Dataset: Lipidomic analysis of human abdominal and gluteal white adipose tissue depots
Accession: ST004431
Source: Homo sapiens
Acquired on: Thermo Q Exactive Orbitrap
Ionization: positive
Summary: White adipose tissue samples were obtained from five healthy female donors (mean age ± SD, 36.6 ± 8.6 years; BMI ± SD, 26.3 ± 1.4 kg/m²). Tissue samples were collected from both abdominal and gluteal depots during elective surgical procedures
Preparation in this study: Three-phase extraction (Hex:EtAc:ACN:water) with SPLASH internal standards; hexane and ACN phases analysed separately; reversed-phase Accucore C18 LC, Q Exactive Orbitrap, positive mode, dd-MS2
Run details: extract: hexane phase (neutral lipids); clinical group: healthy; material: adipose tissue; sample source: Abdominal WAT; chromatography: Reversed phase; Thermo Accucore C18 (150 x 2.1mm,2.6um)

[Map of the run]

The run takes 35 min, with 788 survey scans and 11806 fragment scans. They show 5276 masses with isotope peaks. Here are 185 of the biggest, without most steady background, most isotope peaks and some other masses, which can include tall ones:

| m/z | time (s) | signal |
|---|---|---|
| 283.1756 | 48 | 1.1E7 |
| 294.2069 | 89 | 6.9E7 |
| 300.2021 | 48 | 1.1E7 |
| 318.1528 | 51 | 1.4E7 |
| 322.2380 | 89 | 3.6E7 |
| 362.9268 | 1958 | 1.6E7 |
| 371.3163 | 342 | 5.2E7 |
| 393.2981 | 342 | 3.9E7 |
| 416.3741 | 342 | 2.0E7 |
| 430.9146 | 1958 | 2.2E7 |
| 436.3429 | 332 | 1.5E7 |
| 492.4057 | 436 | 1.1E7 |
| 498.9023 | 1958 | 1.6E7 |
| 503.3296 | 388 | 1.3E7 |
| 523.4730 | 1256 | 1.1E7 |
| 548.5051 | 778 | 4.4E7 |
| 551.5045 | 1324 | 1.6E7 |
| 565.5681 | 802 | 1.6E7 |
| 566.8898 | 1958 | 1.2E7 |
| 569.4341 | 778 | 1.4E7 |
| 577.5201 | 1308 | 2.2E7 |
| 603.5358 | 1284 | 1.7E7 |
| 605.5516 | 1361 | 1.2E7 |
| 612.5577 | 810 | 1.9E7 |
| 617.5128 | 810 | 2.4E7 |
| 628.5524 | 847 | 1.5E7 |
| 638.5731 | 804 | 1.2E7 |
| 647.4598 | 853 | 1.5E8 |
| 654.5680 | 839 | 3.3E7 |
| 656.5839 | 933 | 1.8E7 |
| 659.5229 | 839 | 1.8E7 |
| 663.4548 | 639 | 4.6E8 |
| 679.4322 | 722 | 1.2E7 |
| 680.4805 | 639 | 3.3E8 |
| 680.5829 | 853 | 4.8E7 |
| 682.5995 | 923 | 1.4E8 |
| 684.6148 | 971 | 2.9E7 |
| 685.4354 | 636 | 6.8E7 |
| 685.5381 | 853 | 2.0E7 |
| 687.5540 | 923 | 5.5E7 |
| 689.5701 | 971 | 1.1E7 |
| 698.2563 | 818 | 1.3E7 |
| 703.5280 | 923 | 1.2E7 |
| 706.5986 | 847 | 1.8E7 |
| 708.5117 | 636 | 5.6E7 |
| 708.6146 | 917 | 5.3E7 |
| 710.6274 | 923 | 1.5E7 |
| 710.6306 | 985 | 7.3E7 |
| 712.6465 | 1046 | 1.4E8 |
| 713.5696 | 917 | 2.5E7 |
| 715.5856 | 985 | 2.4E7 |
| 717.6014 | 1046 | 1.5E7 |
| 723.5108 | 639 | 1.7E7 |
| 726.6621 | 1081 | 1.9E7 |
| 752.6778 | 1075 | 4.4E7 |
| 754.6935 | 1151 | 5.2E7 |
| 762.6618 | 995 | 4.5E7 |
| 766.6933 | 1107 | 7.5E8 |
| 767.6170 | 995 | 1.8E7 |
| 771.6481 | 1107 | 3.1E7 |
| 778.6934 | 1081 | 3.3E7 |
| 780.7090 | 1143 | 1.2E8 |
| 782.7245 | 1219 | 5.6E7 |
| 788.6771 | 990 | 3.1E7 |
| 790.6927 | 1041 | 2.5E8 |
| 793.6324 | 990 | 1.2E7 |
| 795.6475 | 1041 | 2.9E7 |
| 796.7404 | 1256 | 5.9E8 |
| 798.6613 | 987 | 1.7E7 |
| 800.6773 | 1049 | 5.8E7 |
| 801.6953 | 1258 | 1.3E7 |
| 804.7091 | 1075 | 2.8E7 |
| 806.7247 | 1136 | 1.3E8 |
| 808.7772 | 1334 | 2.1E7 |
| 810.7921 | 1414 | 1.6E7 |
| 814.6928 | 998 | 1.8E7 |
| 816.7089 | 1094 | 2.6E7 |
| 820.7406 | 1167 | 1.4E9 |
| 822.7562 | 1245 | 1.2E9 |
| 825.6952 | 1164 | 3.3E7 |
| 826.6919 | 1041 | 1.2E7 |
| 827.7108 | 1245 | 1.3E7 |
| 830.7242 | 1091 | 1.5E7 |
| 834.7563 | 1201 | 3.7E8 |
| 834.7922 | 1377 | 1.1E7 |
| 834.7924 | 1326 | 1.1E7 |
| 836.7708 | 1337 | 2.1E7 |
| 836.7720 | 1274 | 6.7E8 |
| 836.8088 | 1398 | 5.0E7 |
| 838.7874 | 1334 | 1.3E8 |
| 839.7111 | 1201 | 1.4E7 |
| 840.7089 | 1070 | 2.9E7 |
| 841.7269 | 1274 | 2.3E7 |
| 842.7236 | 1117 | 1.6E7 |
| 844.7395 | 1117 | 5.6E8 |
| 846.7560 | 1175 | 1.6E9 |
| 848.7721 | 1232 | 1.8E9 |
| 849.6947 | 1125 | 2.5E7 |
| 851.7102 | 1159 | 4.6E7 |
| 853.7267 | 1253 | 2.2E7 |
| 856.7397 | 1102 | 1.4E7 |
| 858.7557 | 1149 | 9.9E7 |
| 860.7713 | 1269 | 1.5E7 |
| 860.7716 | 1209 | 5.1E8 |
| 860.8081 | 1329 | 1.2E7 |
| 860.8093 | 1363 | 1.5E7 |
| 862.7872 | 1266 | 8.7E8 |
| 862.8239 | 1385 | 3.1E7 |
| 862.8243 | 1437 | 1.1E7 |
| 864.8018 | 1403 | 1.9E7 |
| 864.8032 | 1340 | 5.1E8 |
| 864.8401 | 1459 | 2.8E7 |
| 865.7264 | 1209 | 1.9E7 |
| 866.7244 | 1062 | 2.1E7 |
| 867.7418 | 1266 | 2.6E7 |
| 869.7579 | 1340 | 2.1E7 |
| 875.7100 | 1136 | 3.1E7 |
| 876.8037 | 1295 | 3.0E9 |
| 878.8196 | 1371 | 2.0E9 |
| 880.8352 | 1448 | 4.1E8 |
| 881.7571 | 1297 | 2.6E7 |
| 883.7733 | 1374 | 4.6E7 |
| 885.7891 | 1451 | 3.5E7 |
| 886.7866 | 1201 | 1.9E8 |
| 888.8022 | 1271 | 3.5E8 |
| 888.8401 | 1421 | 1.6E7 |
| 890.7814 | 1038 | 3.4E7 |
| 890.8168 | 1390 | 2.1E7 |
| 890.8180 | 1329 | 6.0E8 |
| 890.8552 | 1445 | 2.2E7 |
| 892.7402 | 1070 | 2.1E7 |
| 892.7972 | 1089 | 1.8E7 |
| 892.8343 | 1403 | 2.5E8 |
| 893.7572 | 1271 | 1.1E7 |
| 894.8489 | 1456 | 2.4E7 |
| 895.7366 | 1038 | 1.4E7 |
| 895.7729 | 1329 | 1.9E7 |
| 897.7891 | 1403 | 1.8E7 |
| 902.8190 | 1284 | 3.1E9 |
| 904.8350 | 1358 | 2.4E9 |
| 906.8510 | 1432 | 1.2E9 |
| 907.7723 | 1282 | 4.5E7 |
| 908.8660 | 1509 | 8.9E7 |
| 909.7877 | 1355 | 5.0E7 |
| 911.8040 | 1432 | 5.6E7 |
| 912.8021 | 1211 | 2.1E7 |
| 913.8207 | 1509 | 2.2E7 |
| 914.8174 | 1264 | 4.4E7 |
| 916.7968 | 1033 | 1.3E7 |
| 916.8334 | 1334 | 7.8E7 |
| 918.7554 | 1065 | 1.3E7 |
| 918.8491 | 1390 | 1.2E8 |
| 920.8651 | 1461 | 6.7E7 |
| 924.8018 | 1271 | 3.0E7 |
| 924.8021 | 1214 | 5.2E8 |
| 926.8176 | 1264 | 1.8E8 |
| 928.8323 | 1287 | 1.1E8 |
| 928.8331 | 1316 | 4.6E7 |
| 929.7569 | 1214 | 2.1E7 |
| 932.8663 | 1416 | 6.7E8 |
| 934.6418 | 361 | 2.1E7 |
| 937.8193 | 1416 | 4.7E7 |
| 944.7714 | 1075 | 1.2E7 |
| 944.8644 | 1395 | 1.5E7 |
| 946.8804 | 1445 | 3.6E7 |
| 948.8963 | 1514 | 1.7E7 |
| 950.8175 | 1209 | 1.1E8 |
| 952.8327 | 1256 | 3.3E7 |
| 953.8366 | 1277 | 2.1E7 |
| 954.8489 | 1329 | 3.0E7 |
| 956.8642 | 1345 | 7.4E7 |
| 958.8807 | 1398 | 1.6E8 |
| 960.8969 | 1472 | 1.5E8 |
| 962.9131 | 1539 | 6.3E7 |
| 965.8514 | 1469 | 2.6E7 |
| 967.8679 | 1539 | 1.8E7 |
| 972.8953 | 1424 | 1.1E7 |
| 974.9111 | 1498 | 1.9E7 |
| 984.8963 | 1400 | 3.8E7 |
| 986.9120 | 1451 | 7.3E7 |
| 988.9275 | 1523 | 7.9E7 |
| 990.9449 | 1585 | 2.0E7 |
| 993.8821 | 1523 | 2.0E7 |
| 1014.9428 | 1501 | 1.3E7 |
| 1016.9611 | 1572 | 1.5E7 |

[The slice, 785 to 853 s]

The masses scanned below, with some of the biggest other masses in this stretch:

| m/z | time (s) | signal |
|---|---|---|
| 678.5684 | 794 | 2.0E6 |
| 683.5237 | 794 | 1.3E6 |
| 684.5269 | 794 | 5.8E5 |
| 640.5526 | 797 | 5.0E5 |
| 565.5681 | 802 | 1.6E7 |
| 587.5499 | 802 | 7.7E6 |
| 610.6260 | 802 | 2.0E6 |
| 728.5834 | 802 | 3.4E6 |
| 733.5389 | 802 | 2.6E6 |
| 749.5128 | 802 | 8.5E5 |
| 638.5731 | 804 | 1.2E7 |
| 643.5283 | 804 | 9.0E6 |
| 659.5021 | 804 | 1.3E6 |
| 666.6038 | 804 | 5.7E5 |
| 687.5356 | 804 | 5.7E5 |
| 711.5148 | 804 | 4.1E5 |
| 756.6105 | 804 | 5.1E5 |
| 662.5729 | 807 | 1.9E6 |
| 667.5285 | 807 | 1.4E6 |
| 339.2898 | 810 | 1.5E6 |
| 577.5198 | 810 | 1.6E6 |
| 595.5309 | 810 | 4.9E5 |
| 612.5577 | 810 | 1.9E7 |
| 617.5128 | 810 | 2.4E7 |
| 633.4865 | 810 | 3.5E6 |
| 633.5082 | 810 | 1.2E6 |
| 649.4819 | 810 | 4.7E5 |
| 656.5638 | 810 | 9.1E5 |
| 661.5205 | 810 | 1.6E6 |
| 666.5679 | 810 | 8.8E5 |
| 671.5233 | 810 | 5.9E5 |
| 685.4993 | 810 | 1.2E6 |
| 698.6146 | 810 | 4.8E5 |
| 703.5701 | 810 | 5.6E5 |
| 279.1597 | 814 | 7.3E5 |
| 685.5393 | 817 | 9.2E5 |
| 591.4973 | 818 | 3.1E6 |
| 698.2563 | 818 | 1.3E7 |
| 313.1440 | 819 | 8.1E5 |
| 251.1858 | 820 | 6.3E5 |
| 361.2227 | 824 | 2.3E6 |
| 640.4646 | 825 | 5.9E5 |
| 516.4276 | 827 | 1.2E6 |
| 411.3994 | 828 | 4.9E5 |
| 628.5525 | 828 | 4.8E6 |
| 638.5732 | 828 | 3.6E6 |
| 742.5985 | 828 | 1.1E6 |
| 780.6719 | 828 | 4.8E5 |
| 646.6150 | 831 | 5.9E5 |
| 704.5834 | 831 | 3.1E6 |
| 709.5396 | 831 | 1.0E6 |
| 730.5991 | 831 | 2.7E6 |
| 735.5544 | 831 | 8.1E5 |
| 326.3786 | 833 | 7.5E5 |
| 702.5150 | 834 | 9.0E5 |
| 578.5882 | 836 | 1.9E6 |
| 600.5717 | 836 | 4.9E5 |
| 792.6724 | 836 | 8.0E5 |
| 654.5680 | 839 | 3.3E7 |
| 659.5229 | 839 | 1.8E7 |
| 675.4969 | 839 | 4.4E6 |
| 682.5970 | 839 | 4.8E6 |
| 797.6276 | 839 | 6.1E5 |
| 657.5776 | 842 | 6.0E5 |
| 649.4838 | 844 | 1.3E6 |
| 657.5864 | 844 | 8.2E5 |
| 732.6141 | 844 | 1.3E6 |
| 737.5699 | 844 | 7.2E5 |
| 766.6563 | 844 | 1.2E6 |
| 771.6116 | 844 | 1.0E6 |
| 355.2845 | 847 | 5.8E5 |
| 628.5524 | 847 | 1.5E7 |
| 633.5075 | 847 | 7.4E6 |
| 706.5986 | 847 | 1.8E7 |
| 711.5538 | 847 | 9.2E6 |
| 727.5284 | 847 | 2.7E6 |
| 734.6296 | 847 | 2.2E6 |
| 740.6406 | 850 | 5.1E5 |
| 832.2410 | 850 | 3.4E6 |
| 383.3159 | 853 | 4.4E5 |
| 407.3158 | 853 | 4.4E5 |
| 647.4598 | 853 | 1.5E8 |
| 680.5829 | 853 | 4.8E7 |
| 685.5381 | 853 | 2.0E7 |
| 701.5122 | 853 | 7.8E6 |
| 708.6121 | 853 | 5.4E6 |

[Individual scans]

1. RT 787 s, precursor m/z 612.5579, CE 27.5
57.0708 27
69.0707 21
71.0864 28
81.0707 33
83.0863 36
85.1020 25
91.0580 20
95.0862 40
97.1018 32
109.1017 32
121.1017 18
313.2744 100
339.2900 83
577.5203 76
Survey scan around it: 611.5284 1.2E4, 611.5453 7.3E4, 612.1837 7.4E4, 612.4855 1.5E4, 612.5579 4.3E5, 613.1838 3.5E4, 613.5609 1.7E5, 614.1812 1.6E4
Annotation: diacylglycerol; DG 16:0_18:1; C37H70O5; [M+NH4]+.
Peak formulas, by exact mass: 577.5203: C37H69O4+ (loss of H2O + NH3); 339.2900: C21H39O3+; 313.2744: C19H37O3+; 109.1017: C8H13+; 97.1018: C7H13+; 95.0862: C7H11+; 85.1020: C6H13+; 83.0863: C6H11+; 81.0707: C6H9+; 71.0864: C5H11+; 69.0707: C5H9+; 57.0708: C4H9+

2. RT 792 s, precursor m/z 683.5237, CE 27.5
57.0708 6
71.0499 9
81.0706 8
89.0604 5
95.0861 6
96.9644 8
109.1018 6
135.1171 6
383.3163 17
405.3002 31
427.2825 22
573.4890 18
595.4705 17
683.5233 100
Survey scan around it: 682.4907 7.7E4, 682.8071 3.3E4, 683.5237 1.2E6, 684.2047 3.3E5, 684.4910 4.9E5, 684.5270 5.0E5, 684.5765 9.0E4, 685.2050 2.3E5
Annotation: C41H72NaO6+; most likely C41H72O6 as [M+Na]+. No structure assigned. Confidence 0.93.
Peak formulas, by exact mass: 683.5233: precursor; 595.4705: C37H64NaO4+ (loss of C4H8O2); 427.2825: C25H40NaO4+; 405.3002: C23H42NaO4+; 109.1018: C8H13+; 95.0861: C7H11+; 81.0706: C6H9+; 71.0499: C4H7O+; 57.0708: C4H9+

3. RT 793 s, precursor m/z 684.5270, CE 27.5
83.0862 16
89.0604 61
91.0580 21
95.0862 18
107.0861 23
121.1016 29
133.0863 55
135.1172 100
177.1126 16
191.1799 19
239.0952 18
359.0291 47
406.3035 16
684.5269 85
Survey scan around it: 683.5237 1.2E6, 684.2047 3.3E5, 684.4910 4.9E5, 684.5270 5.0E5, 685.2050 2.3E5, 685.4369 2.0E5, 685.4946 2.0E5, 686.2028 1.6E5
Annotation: Tentative composition C41H72NaO6+. The spectrum may be mixed.

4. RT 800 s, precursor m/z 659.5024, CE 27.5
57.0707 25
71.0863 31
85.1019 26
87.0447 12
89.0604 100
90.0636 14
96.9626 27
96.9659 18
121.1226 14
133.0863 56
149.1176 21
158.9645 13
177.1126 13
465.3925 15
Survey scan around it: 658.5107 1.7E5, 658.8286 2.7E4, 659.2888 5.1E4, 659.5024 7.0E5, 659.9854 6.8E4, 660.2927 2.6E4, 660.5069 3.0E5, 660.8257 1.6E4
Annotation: Tentative composition C39H72KO5+.
Peak formulas, by exact mass: 149.1176: C7H17O3+; 87.0447: C4H7O2+; 85.1019: C6H13+; 71.0863: C5H11+; 57.0707: C4H9+

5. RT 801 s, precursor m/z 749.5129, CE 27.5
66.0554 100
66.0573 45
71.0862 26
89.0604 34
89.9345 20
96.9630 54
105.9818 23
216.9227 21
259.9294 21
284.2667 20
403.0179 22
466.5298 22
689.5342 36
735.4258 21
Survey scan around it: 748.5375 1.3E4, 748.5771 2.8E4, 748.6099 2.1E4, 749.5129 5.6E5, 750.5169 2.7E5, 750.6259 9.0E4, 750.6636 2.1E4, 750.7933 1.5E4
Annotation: By mass alone: 89.0604 C4H9O2+, 71.0862 C5H11+. Often a marker: 89.0604 (polyethylene glycol unit); isomers are possible.

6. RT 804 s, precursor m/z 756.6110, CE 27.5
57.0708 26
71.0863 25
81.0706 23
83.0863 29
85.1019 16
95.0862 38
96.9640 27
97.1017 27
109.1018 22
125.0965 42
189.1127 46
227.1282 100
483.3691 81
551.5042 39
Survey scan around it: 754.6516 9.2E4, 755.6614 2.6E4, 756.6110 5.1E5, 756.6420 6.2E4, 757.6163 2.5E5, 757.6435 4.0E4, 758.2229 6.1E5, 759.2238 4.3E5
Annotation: By mass alone: 125.0965 C8H13O+, 109.1018 C8H13+, 97.1017 C7H13+, 95.0862 C7H11+, 85.1019 C6H13+, 83.0863 C6H11+, 81.0706 C6H9+, 71.0863 C5H11+.

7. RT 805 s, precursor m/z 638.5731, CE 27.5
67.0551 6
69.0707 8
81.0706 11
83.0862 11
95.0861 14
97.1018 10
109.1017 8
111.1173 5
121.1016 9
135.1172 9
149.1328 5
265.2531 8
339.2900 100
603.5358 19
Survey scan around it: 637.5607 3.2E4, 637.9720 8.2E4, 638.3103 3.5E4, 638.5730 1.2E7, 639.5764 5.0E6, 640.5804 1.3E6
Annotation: Elutes with scan 4, and together they fit one molecule, C39H72O5, as [M+K]+ there and [M+NH4]+ here. [M+NH4]+ of DG 18:1_18:1, C39H72O5 (rule-based lipid annotation).
Peak formulas, by exact mass: 603.5358: C39H71O4+ (loss of H2O + NH3); 339.2900: C21H39O3+; 265.2531: C18H33O+; 149.1328: C11H17+; 111.1173: C8H15+; 109.1017: C8H13+; 97.1018: C7H13+; 95.0861: C7H11+; 83.0862: C6H11+; 81.0706: C6H9+; 69.0707: C5H9+; 67.0551: C5H7+

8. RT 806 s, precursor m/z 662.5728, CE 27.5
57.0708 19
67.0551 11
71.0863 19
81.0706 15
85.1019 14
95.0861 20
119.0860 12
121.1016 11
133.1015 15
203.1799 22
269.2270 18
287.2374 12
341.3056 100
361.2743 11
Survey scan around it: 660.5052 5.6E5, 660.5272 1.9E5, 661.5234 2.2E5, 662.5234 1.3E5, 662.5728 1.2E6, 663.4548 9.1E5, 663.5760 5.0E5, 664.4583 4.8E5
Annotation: Level 3: C41H72O5 | [M+NH4]+ | DG 18:0_20:4 or isomer.
Peak formulas, by exact mass: 361.2743: C23H37O3+; 341.3056: C21H41O3+; 287.2374: C20H31O+; 269.2270: C20H29+; 203.1799: C15H23+; 133.1015: C10H13+; 119.0860: C9H11+; 95.0861: C7H11+

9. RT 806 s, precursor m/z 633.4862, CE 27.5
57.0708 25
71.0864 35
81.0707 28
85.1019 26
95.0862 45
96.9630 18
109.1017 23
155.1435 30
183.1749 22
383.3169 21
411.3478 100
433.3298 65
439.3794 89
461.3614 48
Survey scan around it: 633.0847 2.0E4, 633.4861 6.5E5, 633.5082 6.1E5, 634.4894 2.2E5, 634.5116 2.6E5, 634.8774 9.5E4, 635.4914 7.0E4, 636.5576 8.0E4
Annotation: This mass peaks at the same time as that of scan 1, and together they fit one molecule, C37H70O5, as [M+NH4]+ there and [M+K]+ here. The ion is then C37H70KO5+.
Peak formulas, by exact mass: 439.3794: C27H51O4+; 411.3478: C25H47O4+; 383.3169: C23H43O4+; 183.1749: C12H23O+; 155.1435: C10H19O+; 109.1017: C8H13+; 95.0862: C7H11+; 85.1019: C6H13+; 81.0707: C6H9+; 71.0864: C5H11+; 57.0708: C4H9+

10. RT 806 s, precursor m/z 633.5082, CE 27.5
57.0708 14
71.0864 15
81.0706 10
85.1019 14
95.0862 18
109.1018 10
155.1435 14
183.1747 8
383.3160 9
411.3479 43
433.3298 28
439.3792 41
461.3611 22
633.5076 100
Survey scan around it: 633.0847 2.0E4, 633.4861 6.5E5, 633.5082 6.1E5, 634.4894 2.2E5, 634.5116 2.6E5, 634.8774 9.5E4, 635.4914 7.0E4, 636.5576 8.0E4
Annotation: Tentative composition C37H70NaO6+.
Peak formulas, by exact mass: 633.5076: precursor; 461.3611: C27H50NaO4+; 433.3298: C25H46NaO4+; 383.3160: C21H44NaO4+; 183.1747: C12H23O+; 155.1435: C10H19O+; 109.1018: C8H13+; 95.0862: C7H11+; 85.1019: C6H13+; 81.0706: C6H9+; 71.0864: C5H11+; 57.0708: C4H9+

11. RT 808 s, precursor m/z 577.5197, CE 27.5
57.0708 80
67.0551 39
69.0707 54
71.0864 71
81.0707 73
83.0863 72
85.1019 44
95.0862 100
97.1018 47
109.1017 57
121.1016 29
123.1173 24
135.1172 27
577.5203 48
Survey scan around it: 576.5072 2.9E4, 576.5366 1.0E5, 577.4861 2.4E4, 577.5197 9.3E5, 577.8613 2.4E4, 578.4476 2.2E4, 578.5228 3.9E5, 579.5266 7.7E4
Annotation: Composition C37H69O4+; not identified further. Confidence 1.00. Likely class: Glycerolipids.
Peak formulas, by exact mass: 577.5203: precursor; 109.1017: C8H13+; 97.1018: C7H13+; 95.0862: C7H11+; 85.1019: C6H13+; 83.0863: C6H11+; 81.0707: C6H9+; 71.0864: C5H11+; 69.0707: C5H9+; 67.0551: C5H7+; 57.0708: C4H9+

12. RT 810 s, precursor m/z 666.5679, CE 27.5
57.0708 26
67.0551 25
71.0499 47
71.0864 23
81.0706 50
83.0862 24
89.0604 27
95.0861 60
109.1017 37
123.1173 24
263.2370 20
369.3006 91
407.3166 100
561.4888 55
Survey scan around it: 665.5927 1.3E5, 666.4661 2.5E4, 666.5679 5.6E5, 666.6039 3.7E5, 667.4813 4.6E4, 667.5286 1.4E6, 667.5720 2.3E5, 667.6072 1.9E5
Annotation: C40H76NO6+; most likely C40H72O6 as [M+NH4]+. No structure assigned. Confidence 0.97.
Peak formulas, by exact mass: 561.4888: C36H65O4+; 407.3166: C25H43O4+; 369.3006: C22H41O4+; 109.1017: C8H13+; 95.0861: C7H11+; 83.0862: C6H11+; 81.0706: C6H9+; 71.0864: C5H11+; 71.0499: C4H7O+; 67.0551: C5H7+; 57.0708: C4H9+

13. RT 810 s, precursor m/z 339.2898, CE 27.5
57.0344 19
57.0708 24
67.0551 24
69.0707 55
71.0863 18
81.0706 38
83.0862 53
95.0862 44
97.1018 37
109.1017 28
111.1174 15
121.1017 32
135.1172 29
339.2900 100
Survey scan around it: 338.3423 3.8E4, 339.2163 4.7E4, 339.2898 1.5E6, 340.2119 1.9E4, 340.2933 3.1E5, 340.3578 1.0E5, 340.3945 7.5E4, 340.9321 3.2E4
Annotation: This mass peaks at the same time as that of scan 1, whose fragments include this mass, so it may be a piece formed before the scan. From this scan alone: Composition C21H39O3+; not identified further. May be an in-source fragment. Confidence 1.00.
Peak formulas, by exact mass: 339.2900: precursor; 111.1174: C8H15+; 109.1017: C8H13+; 97.1018: C7H13+; 95.0862: C7H11+; 83.0862: C6H11+; 81.0706: C6H9+; 71.0863: C5H11+; 69.0707: C5H9+; 67.0551: C5H7+; 57.0708: C4H9+; 57.0344: C3H5O+

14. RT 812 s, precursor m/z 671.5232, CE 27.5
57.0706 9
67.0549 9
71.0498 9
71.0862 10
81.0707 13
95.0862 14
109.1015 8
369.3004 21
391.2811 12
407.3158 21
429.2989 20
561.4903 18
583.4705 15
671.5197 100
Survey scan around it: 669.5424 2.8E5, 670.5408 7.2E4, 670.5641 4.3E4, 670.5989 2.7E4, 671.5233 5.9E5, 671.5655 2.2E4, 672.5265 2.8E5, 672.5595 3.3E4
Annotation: Comes out with scan 12, and the two masses fit one molecule, C40H72O6, as [M+NH4]+ there and [M+Na]+ here. Without that clue: By mass alone: 109.1015 C8H13+, 95.0862 C7H11+, 81.0707 C6H9+, 71.0862 C5H11+, 71.0498 C4H7O+, 67.0549 C5H7+, 57.0706 C4H9+.

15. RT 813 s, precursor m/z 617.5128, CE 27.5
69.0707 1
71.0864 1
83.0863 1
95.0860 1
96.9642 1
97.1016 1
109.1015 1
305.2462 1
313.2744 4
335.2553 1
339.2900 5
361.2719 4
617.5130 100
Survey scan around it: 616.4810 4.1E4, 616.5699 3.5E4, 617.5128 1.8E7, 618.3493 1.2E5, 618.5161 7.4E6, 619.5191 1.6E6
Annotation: This mass peaks at the same time as that of scan 1, and the two masses fit one molecule, C37H70O5, as [M+NH4]+ there and [M+Na]+ here. The ion is then C37H70NaO5+.
Peak formulas, by exact mass: 617.5130: precursor; 361.2719: C21H38NaO3+; 313.2744: C19H37O3+; 305.2462: C18H34NaO2+; 109.1015: C8H13+; 97.1016: C7H13+; 95.0860: C7H11+; 83.0863: C6H11+; 71.0864: C5H11+; 69.0707: C5H9+

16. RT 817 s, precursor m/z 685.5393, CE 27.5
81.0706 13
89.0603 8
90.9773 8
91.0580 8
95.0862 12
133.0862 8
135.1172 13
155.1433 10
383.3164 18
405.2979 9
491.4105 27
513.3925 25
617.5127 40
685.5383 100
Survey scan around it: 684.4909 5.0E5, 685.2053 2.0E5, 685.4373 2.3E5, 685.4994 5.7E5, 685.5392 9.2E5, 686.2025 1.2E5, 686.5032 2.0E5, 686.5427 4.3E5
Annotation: C41H74NaO6+; most likely C41H74O6 as [M+Na]+. No structure assigned. Confidence 0.95.
Peak formulas, by exact mass: 685.5383: precursor; 617.5127: C37H70NaO5+ (loss of C4H4O); 513.3925: C31H54NaO4+; 155.1433: C10H19O+; 95.0862: C7H11+; 81.0706: C6H9+

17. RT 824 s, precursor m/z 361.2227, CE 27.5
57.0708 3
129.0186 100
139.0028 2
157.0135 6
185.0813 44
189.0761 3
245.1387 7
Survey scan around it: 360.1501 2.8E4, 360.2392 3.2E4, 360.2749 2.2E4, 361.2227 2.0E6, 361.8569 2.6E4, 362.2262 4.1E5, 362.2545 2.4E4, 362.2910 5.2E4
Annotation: [M+H]+, C18H32O7, C(O)(CC(=O)OCCCC)(CC(=O)OCCCC)C(=O)OCCCC, Tributyl citrate [level 2].
Peak formulas, by exact mass: 185.0813: C9H13O4+; 157.0135: C6H5O5+; 129.0186: C5H5O4+; 57.0708: C4H9+

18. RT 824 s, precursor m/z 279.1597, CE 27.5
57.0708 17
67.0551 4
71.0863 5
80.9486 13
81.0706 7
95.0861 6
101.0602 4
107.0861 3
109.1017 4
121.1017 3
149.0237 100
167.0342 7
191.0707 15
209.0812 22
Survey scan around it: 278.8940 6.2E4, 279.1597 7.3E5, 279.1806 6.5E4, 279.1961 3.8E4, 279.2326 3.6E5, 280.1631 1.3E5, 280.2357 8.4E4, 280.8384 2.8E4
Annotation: C16H23O4+; most likely C16H22O4 as [M+H]+. No structure assigned. Confidence 0.97.
Structure candidates for C16H22O4 [M+H]+, most likely first: 2-O-pentan-2-yl 1-O-propyl benzene-1,2-dicarboxylate, CCCOC(=O)c1ccccc1C(=O)OC(C)CCC (6%); Dibutyl phthalate, CCCCOC(=O)c1ccccc1C(=O)OCCCC (4%); Diisobutyl phthalate, CC(C)COC(=O)c1ccccc1C(=O)OCC(C)C (3%); none of these (87%)
Peak formulas, by exact mass: 209.0812: C11H13O4+ (loss of C5H10); 191.0707: C11H11O3+ (loss of C5H12O); 167.0342: C8H7O4+; 149.0237: C8H5O3+; 95.0861: C7H11+; 81.0706: C6H9+; 71.0863: C5H11+; 57.0708: C4H9+

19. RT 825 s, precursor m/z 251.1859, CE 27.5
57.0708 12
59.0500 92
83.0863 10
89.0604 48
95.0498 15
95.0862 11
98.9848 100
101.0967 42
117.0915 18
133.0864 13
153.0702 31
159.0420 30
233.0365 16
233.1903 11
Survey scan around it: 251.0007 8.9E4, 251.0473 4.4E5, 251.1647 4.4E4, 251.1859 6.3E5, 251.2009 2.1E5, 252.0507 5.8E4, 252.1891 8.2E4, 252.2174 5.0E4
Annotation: C12H27O5+; most likely C12H26O5 as [M+H]+. No structure assigned. Confidence 0.96. The spectrum may be mixed.
Peak formulas, by exact mass: 133.0864: C6H13O3+; 117.0915: C6H13O2+; 101.0967: C6H13O+; 95.0862: C7H11+; 95.0498: C6H7O+; 89.0604: C4H9O2+; 83.0863: C6H11+; 59.0500: C3H7O+; 57.0708: C4H9+

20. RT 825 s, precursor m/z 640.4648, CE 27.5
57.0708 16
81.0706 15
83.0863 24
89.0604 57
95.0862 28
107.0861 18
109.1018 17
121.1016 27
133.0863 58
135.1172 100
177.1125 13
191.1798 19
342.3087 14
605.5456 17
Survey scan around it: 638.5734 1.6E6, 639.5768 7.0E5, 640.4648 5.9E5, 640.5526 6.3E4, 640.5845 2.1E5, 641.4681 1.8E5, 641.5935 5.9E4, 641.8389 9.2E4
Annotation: Tentative composition C32H66NO11+. This spectrum alone may not be enough to confirm it. Confidence 0.79.
Peak formulas, by exact mass: 191.1798: C14H23+; 177.1125: C8H17O4+; 133.0863: C6H13O3+; 109.1018: C8H13+; 107.0861: C8H11+; 95.0862: C7H11+; 89.0604: C4H9O2+; 83.0863: C6H11+; 81.0706: C6H9+; 57.0708: C4H9+

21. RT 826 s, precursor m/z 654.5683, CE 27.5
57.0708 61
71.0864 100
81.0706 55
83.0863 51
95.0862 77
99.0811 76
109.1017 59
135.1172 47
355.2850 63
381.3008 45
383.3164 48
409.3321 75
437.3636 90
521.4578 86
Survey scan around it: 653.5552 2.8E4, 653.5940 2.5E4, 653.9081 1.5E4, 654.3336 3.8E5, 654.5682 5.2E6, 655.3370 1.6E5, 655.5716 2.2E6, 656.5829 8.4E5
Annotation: Lipid: TG 36:1 (C39H72O6, [M+NH4]+). Only the total of carbons and double bonds is known.
Peak formulas, by exact mass: 521.4578: C33H61O4+; 437.3636: C27H49O4+; 409.3321: C25H45O4+; 383.3164: C23H43O4+; 381.3008: C23H41O4+; 355.2850: C21H39O4+; 109.1017: C8H13+; 99.0811: C6H11O+; 95.0862: C7H11+; 83.0863: C6H11+; 81.0706: C6H9+; 71.0864: C5H11+; 57.0708: C4H9+

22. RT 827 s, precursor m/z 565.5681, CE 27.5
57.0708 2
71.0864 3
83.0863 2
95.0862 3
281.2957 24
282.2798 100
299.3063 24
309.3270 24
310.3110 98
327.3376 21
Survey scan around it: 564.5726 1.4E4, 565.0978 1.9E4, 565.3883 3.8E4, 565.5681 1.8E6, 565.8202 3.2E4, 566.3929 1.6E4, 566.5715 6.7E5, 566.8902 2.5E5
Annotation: Likely N-[2-(hexadecanoylamino)ethyl]octadecanamide, CCCCCCCCCCCCCCCCCC(=O)NCCNC(=O)CCCCCCCCCCCCCCC or a close isomer (C36H72N2O2, [M+H]+). Confidence 0.73.
Peak formulas, by exact mass: 327.3376: C20H43N2O+; 310.3110: C20H40NO+; 309.3270: C20H41N2+; 299.3063: C18H39N2O+; 282.2798: C18H36NO+; 281.2957: C18H37N2+

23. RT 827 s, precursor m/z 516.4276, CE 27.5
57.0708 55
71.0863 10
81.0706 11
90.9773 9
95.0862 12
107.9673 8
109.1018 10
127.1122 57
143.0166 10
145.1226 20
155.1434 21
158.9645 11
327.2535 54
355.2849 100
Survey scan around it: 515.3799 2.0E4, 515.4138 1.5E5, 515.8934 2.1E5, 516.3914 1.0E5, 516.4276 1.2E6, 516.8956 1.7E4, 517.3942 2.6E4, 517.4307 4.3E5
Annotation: C29H58NO6+; most likely C29H54O6 as [M+NH4]+. No structure assigned. Confidence 0.99. Likely class: Glycerolipids.
Peak formulas, by exact mass: 355.2849: C21H39O4+; 327.2535: C19H35O4+; 155.1434: C10H19O+; 145.1226: C8H17O2+; 127.1122: C8H15O+; 109.1018: C8H13+; 95.0862: C7H11+; 81.0706: C6H9+; 71.0863: C5H11+; 57.0708: C4H9+

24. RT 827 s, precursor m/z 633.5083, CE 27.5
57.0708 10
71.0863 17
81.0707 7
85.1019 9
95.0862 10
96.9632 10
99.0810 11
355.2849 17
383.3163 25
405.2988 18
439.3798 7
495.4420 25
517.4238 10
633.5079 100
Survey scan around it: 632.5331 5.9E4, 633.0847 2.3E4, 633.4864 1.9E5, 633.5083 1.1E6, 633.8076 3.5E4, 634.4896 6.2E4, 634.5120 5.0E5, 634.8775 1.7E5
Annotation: Tentative composition C37H70NaO6+.
Peak formulas, by exact mass: 633.5079: precursor; 517.4238: C31H58NaO4+; 439.3798: C27H51O4+; 405.2988: C23H42NaO4+; 99.0810: C6H11O+; 95.0862: C7H11+; 85.1019: C6H13+; 81.0707: C6H9+; 71.0863: C5H11+; 57.0708: C4H9+

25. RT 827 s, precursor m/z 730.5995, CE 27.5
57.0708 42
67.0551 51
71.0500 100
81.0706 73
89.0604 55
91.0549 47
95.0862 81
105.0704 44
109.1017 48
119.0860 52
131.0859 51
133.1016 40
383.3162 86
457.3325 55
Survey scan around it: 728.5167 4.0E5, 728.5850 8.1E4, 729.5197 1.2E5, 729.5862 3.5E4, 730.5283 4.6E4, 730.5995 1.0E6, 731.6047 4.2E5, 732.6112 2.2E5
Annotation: Tentative composition C43H81NNaO6+. This ion alone may not settle the call. Confidence 0.78.
Peak formulas, by exact mass: 457.3325: C27H46NaO4+; 133.1016: C10H13+; 131.0859: C10H11+; 119.0860: C9H11+; 109.1017: C8H13+; 105.0704: C8H9+; 95.0862: C7H11+; 91.0549: C7H7+; 81.0706: C6H9+; 71.0500: C4H7O+; 67.0551: C5H7+; 57.0708: C4H9+

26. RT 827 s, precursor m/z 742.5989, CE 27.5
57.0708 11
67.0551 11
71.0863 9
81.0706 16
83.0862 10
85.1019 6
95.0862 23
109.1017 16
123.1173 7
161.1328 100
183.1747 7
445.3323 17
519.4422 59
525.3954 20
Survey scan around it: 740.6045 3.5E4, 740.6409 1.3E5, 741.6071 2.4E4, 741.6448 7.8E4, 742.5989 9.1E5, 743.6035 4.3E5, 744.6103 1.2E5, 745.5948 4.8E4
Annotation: Tentative composition C46H80NO6+.
Peak formulas, by exact mass: 525.3954: C34H53O4+; 519.4422: C33H59O4+; 445.3323: C28H45O4+; 183.1747: C12H23O+; 161.1328: C12H17+; 109.1017: C8H13+; 95.0862: C7H11+; 85.1019: C6H13+; 83.0862: C6H11+; 81.0706: C6H9+; 71.0863: C5H11+; 67.0551: C5H7+; 57.0708: C4H9+

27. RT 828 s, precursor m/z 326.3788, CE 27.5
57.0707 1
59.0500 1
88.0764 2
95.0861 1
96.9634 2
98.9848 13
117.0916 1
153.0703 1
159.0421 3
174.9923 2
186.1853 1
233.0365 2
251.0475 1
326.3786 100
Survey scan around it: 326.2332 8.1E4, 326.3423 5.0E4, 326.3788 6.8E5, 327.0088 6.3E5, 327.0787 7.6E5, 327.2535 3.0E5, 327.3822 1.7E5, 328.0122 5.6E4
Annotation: Tentative composition C22H48N+.

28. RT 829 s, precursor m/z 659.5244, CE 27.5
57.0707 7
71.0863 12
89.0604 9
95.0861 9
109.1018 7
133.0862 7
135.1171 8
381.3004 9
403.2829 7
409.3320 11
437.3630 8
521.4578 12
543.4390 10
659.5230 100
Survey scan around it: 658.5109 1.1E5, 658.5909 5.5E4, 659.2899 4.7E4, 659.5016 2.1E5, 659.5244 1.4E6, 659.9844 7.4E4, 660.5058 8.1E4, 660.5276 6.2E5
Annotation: Comes out with scan 21, and the two masses fit one molecule, C39H72O6, as [M+NH4]+ there and [M+Na]+ here. The ion is then C39H72NaO6+.
Peak formulas, by exact mass: 659.5230: precursor; 543.4390: C33H60NaO4+; 437.3630: C25H50NaO4+; 403.2829: C23H40NaO4+; 109.1018: C8H13+; 95.0861: C7H11+; 71.0863: C5H11+; 57.0707: C4H9+

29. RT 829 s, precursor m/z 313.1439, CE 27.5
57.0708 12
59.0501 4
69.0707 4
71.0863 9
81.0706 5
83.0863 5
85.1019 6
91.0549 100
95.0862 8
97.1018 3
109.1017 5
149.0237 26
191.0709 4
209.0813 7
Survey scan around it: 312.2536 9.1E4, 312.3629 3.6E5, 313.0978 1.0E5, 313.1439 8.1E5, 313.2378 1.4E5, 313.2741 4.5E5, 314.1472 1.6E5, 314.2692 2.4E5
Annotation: Likely Benzyl butyl phthalate, CCCCOC(=O)c1ccccc1C(=O)OCc1ccccc1 or a close isomer (C19H20O4, [M+H]+). Confidence 0.89. Likely class: Benzene and substituted derivatives. The spectrum may be mixed.
Peak formulas, by exact mass: 209.0813: C11H13O4+; 191.0709: C11H11O3+; 149.0237: C8H5O3+; 109.1017: C8H13+; 95.0862: C7H11+; 91.0549: C7H7+; 85.1019: C6H13+; 83.0863: C6H11+; 81.0706: C6H9+; 71.0863: C5H11+; 59.0501: C3H7O+; 57.0708: C4H9+

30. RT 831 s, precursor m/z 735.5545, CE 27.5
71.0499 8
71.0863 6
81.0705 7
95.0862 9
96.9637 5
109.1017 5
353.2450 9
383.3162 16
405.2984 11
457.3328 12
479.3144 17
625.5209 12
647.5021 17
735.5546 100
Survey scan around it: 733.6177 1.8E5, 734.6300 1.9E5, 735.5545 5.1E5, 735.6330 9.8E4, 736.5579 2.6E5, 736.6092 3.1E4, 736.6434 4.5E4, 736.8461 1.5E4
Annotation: Tentative composition C45H76NaO6+.
Peak formulas, by exact mass: 735.5546: precursor; 647.5021: C41H68NaO4+ (loss of C4H8O2); 479.3144: C29H44NaO4+; 405.2984: C23H42NaO4+; 109.1017: C8H13+; 95.0862: C7H11+; 81.0705: C6H9+; 71.0863: C5H11+; 71.0499: C4H7O+

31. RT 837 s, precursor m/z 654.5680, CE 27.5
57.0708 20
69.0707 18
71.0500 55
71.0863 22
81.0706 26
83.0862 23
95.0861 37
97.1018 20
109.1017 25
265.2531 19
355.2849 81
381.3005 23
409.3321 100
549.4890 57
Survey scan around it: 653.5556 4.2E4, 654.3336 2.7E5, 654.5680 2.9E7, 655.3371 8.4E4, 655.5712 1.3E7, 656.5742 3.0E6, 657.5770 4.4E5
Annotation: Tentative composition C39H76NO6+.
Peak formulas, by exact mass: 549.4890: C35H65O4+; 409.3321: C25H45O4+; 381.3005: C23H41O4+; 355.2849: C21H39O4+; 265.2531: C18H33O+; 109.1017: C8H13+; 97.1018: C7H13+; 95.0861: C7H11+; 83.0862: C6H11+; 81.0706: C6H9+; 71.0863: C5H11+; 71.0500: C4H7O+; 69.0707: C5H9+; 57.0708: C4H9+

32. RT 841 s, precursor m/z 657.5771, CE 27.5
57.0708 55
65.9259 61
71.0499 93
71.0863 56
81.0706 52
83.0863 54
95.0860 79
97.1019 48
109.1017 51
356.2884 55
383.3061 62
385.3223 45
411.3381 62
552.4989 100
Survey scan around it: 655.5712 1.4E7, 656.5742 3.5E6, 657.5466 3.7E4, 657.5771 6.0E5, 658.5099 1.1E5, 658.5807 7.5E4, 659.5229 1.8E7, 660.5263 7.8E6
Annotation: By mass alone: 109.1017 C8H13+, 97.1019 C7H13+, 95.0860 C7H11+, 83.0863 C6H11+, 81.0706 C6H9+, 71.0863 C5H11+, 71.0499 C4H7O+, 57.0708 C4H9+.

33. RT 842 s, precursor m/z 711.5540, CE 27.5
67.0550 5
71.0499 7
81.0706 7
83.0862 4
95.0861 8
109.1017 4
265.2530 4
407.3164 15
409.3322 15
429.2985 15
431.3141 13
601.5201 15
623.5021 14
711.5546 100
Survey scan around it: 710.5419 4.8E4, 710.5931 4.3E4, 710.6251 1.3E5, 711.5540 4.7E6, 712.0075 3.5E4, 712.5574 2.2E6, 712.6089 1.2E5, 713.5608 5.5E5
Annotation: Tentative composition C43H76NaO6+.
Peak formulas, by exact mass: 711.5546: precursor; 623.5021: C39H68NaO4+ (loss of C4H8O2); 431.3141: C25H44NaO4+; 429.2985: C25H42NaO4+; 265.2530: C18H33O+; 109.1017: C8H13+; 95.0861: C7H11+; 83.0862: C6H11+; 81.0706: C6H9+; 71.0499: C4H7O+; 67.0550: C5H7+

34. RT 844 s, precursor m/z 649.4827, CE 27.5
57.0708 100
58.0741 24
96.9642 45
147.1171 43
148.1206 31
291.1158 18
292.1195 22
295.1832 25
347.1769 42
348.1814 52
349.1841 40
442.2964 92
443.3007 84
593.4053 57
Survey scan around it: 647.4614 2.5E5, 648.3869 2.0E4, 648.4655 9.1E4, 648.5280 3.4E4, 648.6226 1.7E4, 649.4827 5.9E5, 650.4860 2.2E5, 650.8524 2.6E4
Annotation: Tentative composition C37H70KO6+. This ion alone may not settle the call.

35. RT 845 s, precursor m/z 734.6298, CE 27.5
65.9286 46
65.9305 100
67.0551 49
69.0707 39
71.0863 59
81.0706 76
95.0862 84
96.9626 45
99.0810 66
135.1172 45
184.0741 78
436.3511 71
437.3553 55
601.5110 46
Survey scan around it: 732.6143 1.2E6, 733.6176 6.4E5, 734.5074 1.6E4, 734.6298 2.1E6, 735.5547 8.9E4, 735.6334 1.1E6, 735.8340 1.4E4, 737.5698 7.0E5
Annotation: By mass alone: 99.0810 C6H11O+, 95.0862 C7H11+, 81.0706 C6H9+, 71.0863 C5H11+, 69.0707 C5H9+, 67.0551 C5H7+.

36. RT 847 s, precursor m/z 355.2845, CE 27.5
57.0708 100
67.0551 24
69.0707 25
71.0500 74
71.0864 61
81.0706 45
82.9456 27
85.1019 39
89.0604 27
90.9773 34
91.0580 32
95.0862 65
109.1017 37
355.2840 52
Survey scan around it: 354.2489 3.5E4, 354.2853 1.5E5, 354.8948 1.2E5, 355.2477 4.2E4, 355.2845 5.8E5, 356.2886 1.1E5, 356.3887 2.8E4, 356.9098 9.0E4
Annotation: Ranked ion formulas (unconfirmed): C21H39O4+ 0.88. If right, neutral C21H38O4, [M+H]+. If C21H39O4+: assigned product ions: 109.1017 C8H13+, 95.0862 C7H11+, 85.1019 C6H13+, 81.0706 C6H9+, 71.0864 C5H11+, 71.0500 C4H7O+, 69.0707 C5H9+, 67.0551 C5H7+, 57.0708 C4H9+.

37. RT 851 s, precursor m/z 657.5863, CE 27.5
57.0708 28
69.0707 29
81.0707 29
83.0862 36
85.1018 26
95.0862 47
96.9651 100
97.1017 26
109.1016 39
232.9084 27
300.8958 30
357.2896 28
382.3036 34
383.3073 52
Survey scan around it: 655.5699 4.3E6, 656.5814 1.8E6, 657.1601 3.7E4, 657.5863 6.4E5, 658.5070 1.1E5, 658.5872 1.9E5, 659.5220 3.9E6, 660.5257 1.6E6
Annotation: By mass alone: 109.1016 C8H13+, 97.1017 C7H13+, 95.0862 C7H11+, 85.1018 C6H13+, 83.0862 C6H11+, 81.0707 C6H9+, 69.0707 C5H9+.

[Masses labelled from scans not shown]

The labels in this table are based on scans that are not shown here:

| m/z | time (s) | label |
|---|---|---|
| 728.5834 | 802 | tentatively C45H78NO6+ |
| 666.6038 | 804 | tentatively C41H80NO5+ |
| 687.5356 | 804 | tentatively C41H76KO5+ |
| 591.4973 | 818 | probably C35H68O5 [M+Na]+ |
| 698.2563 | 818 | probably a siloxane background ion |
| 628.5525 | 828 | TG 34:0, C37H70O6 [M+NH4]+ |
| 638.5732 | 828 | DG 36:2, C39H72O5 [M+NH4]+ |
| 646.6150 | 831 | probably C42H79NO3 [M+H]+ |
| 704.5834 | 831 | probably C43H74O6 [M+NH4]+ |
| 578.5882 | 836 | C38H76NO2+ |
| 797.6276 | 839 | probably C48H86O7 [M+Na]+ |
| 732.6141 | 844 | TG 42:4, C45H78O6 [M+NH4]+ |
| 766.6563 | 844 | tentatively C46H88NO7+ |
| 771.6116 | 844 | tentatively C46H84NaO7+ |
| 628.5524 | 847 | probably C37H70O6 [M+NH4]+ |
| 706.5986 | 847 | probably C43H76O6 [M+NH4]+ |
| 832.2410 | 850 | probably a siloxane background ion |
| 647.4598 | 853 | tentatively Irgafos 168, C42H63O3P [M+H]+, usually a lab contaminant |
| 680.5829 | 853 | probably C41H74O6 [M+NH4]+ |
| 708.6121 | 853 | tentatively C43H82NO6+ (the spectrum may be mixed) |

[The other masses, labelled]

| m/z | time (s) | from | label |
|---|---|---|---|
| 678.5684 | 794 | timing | probably [M+NH4]+ of the molecule that gives 683.5237 (C41H72O6) |
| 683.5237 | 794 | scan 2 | probably C41H72O6 [M+Na]+ |
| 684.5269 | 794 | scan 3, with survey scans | probably an isotope peak of 683.5237 |
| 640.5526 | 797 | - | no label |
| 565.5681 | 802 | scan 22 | likely N-[2-(hexadecanoylamino)ethyl]octadecanamide or an isomer, C36H72N2O2 [M+H]+, usually a lab contaminant |
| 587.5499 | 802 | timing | probably [M+Na]+ of the molecule that gives 565.5681 (likely N-[2-(hexadecanoylamino)ethyl]octadecanamide or an isomer), usually a lab contaminant |
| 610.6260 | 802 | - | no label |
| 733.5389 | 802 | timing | probably [M+Na]+ of the molecule that gives 728.5834 (tentatively C45H74O6) |
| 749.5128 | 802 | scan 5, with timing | probably [M+K]+ of the molecule that gives 728.5834 (tentatively C45H74O6) |
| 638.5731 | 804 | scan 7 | DG 18:1_18:1, C39H72O5 [M+NH4]+ |
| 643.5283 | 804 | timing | probably [M+Na]+ of the molecule that gives 638.5731 (DG 18:1_18:1) |
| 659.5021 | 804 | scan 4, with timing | probably [M+K]+ of the molecule that gives 638.5731 (DG 18:1_18:1) |
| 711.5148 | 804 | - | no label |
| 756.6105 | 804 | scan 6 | no label |
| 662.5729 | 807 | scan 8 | tentatively DG 18:0_20:4 or an isomer, C41H72O5 [M+NH4]+ |
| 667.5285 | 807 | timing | probably [M+Na]+ of the molecule that gives 662.5729 (tentatively DG 18:0_20:4 or an isomer) |
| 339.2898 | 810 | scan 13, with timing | C21H39O3+, probably an in-source fragment of the molecule that gives 612.5577 (DG 16:0_18:1) |
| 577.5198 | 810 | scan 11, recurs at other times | C37H69O4+ (perhaps background, or a peak's tail) |
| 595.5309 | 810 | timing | probably [M+H]+ of the molecule that gives 612.5577 (DG 16:0_18:1) |
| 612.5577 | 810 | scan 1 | DG 16:0_18:1, C37H70O5 [M+NH4]+ |
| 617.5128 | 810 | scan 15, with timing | probably [M+Na]+ of the molecule that gives 612.5577 (DG 16:0_18:1) |
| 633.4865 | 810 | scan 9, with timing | probably [M+K]+ of the molecule that gives 612.5577 (DG 16:0_18:1) |
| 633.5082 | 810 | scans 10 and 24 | tentatively C37H70NaO6+ |
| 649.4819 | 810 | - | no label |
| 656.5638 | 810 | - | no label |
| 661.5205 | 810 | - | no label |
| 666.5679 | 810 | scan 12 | probably C40H72O6 [M+NH4]+ |
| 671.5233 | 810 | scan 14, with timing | probably [M+Na]+ of the molecule that gives 666.5679 (C40H72O6) |
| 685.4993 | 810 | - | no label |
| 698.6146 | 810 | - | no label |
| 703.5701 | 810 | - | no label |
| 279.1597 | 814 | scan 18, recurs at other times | probably C16H22O4 [M+H]+ (perhaps background, or a peak's tail) |
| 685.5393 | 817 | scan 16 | probably C41H74O6 [M+Na]+ |
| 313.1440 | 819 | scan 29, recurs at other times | likely Benzyl butyl phthalate or an isomer, C19H20O4 [M+H]+ (the spectrum may be mixed), usually a lab contaminant (perhaps background, or a peak's tail) |
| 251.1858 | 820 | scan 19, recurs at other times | probably C12H26O5 [M+H]+ (the spectrum may be mixed) (perhaps background, or a peak's tail) |
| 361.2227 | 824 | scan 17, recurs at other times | putatively Tributyl citrate, C18H32O7 [M+H]+, usually a lab contaminant (perhaps background, or a peak's tail) |
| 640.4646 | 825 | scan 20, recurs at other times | tentatively C32H66NO11+ (perhaps background, or a peak's tail) |
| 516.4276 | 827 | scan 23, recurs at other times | probably C29H54O6 [M+NH4]+ (perhaps background, or a peak's tail) |
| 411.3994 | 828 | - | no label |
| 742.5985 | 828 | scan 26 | tentatively C46H80NO6+ |
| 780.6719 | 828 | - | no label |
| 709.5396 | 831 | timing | probably [M+Na]+ of the molecule that gives 704.5834 (C43H74O6) |
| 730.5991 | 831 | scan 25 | tentatively C43H81NNaO6+ |
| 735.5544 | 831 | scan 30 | tentatively C45H76NaO6+ |
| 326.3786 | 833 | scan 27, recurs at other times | tentatively C22H48N+ (perhaps background, or a peak's tail) |
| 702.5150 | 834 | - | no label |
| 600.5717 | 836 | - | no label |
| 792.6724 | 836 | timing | probably [M+NH4]+ of the molecule that gives 797.6276 (C48H86O7) |
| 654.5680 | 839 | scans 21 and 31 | TG 36:1, C39H72O6 [M+NH4]+ |
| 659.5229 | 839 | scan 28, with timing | probably [M+Na]+ of the molecule that gives 654.5680 (TG 36:1) |
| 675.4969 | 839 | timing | probably [M+K]+ of the molecule that gives 654.5680 (TG 36:1) |
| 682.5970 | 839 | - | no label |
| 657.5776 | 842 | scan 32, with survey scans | probably an isotope peak of 654.5680 |
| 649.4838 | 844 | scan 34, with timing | probably [M+K]+ of the molecule that gives 628.5524 (C37H70O6) |
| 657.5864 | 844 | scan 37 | no label |
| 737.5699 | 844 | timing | probably [M+Na]+ of the molecule that gives 732.6141 (TG 42:4) |
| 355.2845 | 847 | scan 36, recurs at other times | no label (perhaps background, or a peak's tail) |
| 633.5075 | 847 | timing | probably [M+Na]+ of the molecule that gives 628.5524 (C37H70O6) |
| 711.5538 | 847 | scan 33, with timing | probably [M+Na]+ of the molecule that gives 706.5986 (C43H76O6) |
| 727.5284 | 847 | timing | probably [M+K]+ of the molecule that gives 706.5986 (C43H76O6) |
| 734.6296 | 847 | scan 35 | no label |
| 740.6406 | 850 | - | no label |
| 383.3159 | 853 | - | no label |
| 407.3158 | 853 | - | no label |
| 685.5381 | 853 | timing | probably [M+Na]+ of the molecule that gives 680.5829 (C41H74O6) |
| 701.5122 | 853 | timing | probably [M+K]+ of the molecule that gives 680.5829 (C41H74O6) |

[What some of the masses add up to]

- At 794 s, 2 masses probably come from one molecule, C41H72O6: 683.5237 [M+Na]+ and 678.5684 [M+NH4]+.
- At 802 s, 2 masses probably come from one molecule, likely N-[2-(hexadecanoylamino)ethyl]octadecanamide or an isomer (C36H72N2O2), usually a lab contaminant: 565.5681 [M+H]+ and 587.5499 [M+Na]+.
- At 802 s, 3 masses probably come from one molecule, C45H74O6: 728.5834 [M+NH4]+, 733.5389 [M+Na]+ and 749.5128 [M+K]+.
- At 804 s, 3 masses probably come from one molecule, DG 18:1_18:1 (C39H72O5): 638.5731 [M+NH4]+, 643.5283 [M+Na]+ and 659.5021 [M+K]+.
- At 807 s, 2 masses probably come from one molecule, tentatively DG 18:0_20:4 or an isomer (C41H72O5): 662.5729 [M+NH4]+ and 667.5285 [M+Na]+.
- At 810 s, 5 masses probably come from one molecule, DG 16:0_18:1 (C37H70O5): 612.5577 [M+NH4]+, 595.5309 [M+H]+, 617.5128 [M+Na]+, 633.4865 [M+K]+ and 339.2898 fragment.
- At 810 s, 2 masses probably come from one molecule, C40H72O6: 666.5679 [M+NH4]+ and 671.5233 [M+Na]+.
- At 831 s, 2 masses probably come from one molecule, C43H74O6: 704.5834 [M+NH4]+ and 709.5396 [M+Na]+.
- At 839 s, 3 masses probably come from one molecule, TG 36:1 (C39H72O6): 654.5680 [M+NH4]+, 659.5229 [M+Na]+ and 675.4969 [M+K]+.
- At 839 s, 2 masses probably come from one molecule, C48H86O7: 797.6276 [M+Na]+ and 792.6724 [M+NH4]+.
- At 844 s, 2 masses probably come from one molecule, TG 42:4 (C45H78O6): 732.6141 [M+NH4]+ and 737.5699 [M+Na]+.
- At 847 s, 3 masses probably come from one molecule, C43H76O6: 706.5986 [M+NH4]+, 711.5538 [M+Na]+ and 727.5284 [M+K]+.
- At 847 s, 3 masses probably come from one molecule, C37H70O6: 628.5524 [M+NH4]+, 633.5075 [M+Na]+ and 649.4838 [M+K]+.
- At 853 s, 3 masses probably come from one molecule, C41H74O6: 680.5829 [M+NH4]+, 685.5381 [M+Na]+ and 701.5122 [M+K]+.